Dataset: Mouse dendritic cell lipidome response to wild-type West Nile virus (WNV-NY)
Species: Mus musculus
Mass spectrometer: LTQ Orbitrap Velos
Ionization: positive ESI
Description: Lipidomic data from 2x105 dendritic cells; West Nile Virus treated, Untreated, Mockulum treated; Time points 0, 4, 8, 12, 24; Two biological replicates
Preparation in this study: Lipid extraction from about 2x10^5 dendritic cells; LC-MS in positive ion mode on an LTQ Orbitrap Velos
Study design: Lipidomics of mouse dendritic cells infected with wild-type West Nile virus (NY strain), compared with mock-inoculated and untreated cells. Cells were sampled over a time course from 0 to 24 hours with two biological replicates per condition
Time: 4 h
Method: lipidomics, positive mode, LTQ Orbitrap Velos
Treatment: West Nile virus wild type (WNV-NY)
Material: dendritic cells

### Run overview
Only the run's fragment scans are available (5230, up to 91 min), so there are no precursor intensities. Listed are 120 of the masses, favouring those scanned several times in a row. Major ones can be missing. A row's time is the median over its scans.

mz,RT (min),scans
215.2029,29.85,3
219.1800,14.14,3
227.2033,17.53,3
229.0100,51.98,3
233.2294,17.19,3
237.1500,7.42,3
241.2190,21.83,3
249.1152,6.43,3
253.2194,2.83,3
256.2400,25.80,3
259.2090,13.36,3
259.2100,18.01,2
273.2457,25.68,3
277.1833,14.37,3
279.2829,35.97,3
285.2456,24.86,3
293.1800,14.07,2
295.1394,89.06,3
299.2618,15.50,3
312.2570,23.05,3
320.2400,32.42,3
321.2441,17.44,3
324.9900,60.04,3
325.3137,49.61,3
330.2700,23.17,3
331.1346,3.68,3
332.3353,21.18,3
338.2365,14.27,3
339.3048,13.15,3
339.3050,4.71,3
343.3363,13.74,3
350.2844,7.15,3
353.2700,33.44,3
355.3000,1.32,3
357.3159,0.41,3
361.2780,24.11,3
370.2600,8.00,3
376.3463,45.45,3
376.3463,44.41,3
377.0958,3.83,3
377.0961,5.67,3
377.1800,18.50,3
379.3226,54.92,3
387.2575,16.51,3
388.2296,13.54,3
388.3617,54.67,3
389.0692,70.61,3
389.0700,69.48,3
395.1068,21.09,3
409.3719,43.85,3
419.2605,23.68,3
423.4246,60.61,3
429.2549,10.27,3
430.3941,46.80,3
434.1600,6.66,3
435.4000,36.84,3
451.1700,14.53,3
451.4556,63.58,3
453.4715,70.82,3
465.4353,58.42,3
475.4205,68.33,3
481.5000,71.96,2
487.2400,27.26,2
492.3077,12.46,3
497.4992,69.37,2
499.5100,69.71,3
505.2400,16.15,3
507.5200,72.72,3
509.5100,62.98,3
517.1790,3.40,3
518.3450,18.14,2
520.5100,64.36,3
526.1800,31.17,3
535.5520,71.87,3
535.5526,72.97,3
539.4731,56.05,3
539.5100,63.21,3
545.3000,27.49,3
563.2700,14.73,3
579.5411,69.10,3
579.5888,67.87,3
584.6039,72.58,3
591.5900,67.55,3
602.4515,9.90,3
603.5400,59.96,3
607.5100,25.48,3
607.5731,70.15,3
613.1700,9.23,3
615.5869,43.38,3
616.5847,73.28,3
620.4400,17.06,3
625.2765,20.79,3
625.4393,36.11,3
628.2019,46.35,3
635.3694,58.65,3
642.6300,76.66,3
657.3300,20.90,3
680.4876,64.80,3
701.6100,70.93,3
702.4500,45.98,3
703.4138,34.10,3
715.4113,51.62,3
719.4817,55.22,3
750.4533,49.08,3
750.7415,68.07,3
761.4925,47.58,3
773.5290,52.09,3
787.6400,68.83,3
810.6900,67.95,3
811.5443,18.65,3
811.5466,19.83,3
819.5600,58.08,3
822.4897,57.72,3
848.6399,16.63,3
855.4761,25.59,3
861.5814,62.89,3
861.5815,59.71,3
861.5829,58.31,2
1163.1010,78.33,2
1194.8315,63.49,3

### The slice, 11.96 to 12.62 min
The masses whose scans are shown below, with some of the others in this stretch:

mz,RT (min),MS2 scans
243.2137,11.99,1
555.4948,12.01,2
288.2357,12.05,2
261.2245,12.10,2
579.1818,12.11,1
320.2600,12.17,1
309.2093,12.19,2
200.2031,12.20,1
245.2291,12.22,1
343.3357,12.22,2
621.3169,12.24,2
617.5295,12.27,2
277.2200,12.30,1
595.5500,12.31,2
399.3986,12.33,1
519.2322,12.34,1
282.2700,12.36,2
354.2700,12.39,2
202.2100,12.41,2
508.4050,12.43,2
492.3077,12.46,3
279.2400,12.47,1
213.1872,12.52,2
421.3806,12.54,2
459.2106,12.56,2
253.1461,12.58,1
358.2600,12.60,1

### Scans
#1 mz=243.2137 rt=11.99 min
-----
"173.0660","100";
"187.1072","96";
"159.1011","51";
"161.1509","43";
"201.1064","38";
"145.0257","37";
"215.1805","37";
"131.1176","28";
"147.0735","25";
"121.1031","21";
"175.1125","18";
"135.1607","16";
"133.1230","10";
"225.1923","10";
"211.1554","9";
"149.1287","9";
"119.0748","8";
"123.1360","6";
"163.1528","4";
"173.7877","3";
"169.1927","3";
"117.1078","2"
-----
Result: Fragments with one fitting formula: 121.1031 C9H13+.

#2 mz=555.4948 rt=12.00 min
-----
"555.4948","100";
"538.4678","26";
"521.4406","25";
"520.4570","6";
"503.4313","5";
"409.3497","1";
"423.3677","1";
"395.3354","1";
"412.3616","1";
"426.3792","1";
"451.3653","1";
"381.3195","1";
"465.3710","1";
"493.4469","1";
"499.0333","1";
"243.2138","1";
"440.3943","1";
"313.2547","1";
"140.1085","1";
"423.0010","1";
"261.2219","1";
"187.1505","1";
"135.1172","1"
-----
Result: Mass differences fit NH3 to 538.4678, H2O + NH3 to 520.4570. Formula candidates: C31H63N4O4+, score 0.22.

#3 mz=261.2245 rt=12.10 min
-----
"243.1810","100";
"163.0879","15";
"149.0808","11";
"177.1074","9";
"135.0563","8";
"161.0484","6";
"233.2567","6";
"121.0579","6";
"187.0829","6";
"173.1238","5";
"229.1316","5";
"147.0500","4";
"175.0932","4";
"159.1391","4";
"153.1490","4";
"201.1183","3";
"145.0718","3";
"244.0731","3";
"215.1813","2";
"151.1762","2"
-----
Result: Ion formula C18H29O+; adduct and structure open. A better scan would help confirm this. Some main peaks are unassigned, so the spectrum may be mixed.

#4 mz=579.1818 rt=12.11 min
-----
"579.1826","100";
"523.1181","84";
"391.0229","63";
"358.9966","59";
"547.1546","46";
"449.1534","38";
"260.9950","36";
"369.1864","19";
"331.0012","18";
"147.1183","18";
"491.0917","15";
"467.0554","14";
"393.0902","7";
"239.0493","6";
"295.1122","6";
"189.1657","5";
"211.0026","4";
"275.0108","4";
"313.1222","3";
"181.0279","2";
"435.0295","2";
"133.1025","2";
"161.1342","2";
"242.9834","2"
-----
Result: Mass differences fit CH4O to 547.1546, C4H8 to 523.1181.

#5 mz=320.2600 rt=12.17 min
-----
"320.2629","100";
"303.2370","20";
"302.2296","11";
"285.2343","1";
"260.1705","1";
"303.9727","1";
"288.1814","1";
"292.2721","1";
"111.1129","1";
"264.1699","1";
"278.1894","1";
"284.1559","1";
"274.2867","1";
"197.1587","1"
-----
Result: Ion formula C20H34NO2+; adduct and structure open.
Peak formulas, by exact mass:
303.2370 C20H31O2+
320.2629 C20H34NO2+ (precursor)

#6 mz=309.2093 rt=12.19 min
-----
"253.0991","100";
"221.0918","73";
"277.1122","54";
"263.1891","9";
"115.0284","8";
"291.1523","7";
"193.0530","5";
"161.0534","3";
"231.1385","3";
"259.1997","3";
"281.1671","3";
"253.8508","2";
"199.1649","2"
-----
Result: Ion formula C18H29O4+; adduct and structure open. A better scan would help confirm this. Some main peaks are unassigned, so the spectrum may be mixed.

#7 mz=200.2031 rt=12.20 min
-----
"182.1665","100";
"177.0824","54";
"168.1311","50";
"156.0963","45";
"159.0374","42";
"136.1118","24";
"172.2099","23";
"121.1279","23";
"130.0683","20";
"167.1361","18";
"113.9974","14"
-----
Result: Tentative composition C12H26NO+. A better scan would help confirm this. Some main peaks are unassigned, so the spectrum may be mixed.

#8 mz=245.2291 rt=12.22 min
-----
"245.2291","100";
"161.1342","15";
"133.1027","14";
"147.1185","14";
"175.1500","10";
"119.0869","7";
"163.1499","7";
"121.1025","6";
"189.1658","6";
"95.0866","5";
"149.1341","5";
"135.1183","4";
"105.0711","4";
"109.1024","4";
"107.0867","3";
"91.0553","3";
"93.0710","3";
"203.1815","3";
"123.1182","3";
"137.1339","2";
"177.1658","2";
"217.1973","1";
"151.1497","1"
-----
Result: Ion formula C18H29+; adduct and structure open.
Peak formulas, by exact mass:
91.0553 C7H7+
93.0710 C7H9+
95.0866 C7H11+
105.0711 C8H9+
107.0867 C8H11+
109.1024 C8H13+
119.0869 C9H11+
121.1025 C9H13+
123.1182 C9H15+
133.1027 C10H13+
135.1183 C10H15+
137.1339 C10H17+
147.1185 C11H15+
149.1341 C11H17+
151.1497 C11H19+
161.1342 C12H17+
163.1499 C12H19+
175.1500 C13H19+
177.1658 C13H21+
189.1658 C14H21+
203.1815 C15H23+
217.1973 C16H25+
245.2291 C18H29+ (precursor)

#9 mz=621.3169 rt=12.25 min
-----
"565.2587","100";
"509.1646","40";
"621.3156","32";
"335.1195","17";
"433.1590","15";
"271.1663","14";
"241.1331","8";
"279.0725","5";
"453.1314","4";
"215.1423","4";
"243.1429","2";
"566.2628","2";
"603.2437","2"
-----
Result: Likely formula C33H50O7P2 ([M+H]+, ion C33H51O7P2+). A better scan would help confirm this.
Ranked candidates for C33H50O7P2 [M+H]+:
CC(C)(C)c1ccc(OP2OCC3(CO2)COP(=O)(Oc2ccc(C(C)(C)C)cc2C(C)(C)C)OC3)c(C(C)(C)C)c1: 0.29
CC(C)(C)c1ccc(OP2(=O)OCC3(CO2)COP(=O)(c2ccc(C(C)(C)C)cc2C(C)(C)C)OC3)c(C(C)(C)C)c1 (in silico): 0.03
none of these: 0.68
Peak formulas, by exact mass:
433.1590 C19H31O7P2+
453.1314 C21H27O7P2+
565.2587 C29H43O7P2+
621.3156 C33H51O7P2+ (precursor)

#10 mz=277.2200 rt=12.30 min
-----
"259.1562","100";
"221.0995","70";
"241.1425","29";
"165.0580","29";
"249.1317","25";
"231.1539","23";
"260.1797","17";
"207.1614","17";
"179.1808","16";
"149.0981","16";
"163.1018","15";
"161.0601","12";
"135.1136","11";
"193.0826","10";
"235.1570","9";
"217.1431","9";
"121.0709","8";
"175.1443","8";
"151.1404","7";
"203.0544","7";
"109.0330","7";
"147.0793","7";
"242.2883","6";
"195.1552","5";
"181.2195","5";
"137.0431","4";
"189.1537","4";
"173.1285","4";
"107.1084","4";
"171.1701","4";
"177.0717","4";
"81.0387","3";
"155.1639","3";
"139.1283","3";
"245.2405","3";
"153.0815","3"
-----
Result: Tentative composition C18H29O2+. A better scan would help confirm this. Some main peaks are unassigned, so the spectrum may be mixed.

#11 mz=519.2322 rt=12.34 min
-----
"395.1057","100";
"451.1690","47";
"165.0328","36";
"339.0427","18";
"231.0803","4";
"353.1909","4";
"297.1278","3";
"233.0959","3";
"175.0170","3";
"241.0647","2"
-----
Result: Tentative composition C24H41O8P2+.
Ranked candidates for C24H40O8P2 [M+H]+:
CC1(C)COP(=O)(Oc2cc(C(C)(C)C)c(OP3(=O)OCC(C)(C)CO3)cc2C(C)(C)C)OC1 (in silico): 0.15
none of these: 0.85
Peak formulas, by exact mass:
165.0328 C5H10O4P+
339.0427 C11H17O8P2+
395.1057 C15H25O8P2+
451.1690 C19H33O8P2+

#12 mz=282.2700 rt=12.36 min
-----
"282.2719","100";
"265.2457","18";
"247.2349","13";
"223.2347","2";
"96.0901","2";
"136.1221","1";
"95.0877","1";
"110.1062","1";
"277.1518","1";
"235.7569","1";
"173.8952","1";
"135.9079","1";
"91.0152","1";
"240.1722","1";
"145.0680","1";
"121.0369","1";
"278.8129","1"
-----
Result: A weak lead: FA 18:2 amide, C18H33NO, [M+H]+. The selected precursor is its M+2 isotope peak.

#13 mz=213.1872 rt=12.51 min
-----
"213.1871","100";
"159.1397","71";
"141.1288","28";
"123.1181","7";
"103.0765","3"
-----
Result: Ion formula C13H25O2+; adduct and structure open. Class: Fatty Acyls.
Peak formulas, by exact mass:
123.1181 C9H15+
141.1288 C9H17O+
159.1397 C9H19O2+
213.1871 C13H25O2+ (precursor)

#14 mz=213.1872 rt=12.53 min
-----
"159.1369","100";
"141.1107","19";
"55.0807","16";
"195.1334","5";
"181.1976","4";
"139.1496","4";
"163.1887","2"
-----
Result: Ion formula C13H25O2+; adduct and structure open. A better scan would help confirm this.

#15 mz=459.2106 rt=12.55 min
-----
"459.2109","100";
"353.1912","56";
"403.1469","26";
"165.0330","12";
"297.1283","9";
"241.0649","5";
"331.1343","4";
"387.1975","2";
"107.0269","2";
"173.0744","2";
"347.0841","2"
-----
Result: Mass differences fit C4H8 to 403.1469. Formula candidates: C23H31N4O4S+, score 0.10.

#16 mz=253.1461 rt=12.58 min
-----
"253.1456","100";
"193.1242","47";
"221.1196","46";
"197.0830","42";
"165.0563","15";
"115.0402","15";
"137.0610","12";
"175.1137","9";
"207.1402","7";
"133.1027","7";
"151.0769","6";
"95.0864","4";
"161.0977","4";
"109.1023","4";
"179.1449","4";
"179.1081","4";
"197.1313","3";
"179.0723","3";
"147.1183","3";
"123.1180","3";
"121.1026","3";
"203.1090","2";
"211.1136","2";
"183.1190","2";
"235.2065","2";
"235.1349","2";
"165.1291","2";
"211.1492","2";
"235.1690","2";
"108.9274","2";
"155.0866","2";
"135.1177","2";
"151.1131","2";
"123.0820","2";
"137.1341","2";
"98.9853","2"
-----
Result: Likely formula C14H20O4 ([M+H]+, ion C14H21O4+).
Ranked candidates for C14H20O4 [M+H]+:
COC(=O)CCC(=O)C1=C(C)C(=O)CCC1(C)C (in silico): 0.09
COC(=O)C1(C)CC2C(=O)CC1(C)C(=O)C2(C)C: 0.07
none of these: 0.84
Peak formulas, by exact mass:
95.0864 C7H11+
109.1023 C8H13+
115.0402 C5H7O3+
121.1026 C9H13+
123.1180 C9H15+
133.1027 C10H13+
137.0610 C8H9O2+
147.1183 C11H15+
151.0769 C9H11O2+
161.0977 C11H13O+
165.0563 C9H9O3+
165.1291 C11H17O+
175.1137 C12H15O+
179.0723 C10H11O3+
179.1081 C11H15O2+
179.1449 C12H19O+
193.1242 C12H17O2+
197.0830 C10H13O4+
203.1090 C13H15O2+
207.1402 C13H19O2+
221.1196 C13H17O3+
235.1349 C14H19O3+
253.1456 C14H21O4+ (precursor)

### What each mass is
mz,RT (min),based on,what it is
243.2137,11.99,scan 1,not assigned
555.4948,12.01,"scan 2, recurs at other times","not assigned (perhaps background, or a peak's tail)"
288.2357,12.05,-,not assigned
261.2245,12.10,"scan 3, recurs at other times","probably C18H29O+ (the spectrum may be mixed) (perhaps background, or a peak's tail)"
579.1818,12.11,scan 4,not assigned
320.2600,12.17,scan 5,C20H34NO2+
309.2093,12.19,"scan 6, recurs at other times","probably C18H29O4+ (the spectrum may be mixed) (perhaps background, or a peak's tail)"
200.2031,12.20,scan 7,tentatively C12H26NO+ (the spectrum may be mixed)
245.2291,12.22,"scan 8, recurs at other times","C18H29+ (perhaps background, or a peak's tail)"
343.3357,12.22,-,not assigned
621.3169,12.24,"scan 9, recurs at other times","probably C33H50O7P2 [M+H]+ (perhaps background, or a peak's tail)"
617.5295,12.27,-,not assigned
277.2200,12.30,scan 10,tentatively C18H29O2+ (the spectrum may be mixed)
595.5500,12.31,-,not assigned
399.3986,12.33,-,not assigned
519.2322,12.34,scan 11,tentatively C24H41O8P2+
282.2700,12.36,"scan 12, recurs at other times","perhaps an isotope peak of C18H34NO+ (perhaps background, or a peak's tail)"
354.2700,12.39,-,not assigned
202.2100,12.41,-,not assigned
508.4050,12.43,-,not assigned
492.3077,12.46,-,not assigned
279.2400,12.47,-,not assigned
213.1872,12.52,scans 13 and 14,C13H25O2+
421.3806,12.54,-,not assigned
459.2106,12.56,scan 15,not assigned
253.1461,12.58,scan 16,probably C14H20O4 [M+H]+
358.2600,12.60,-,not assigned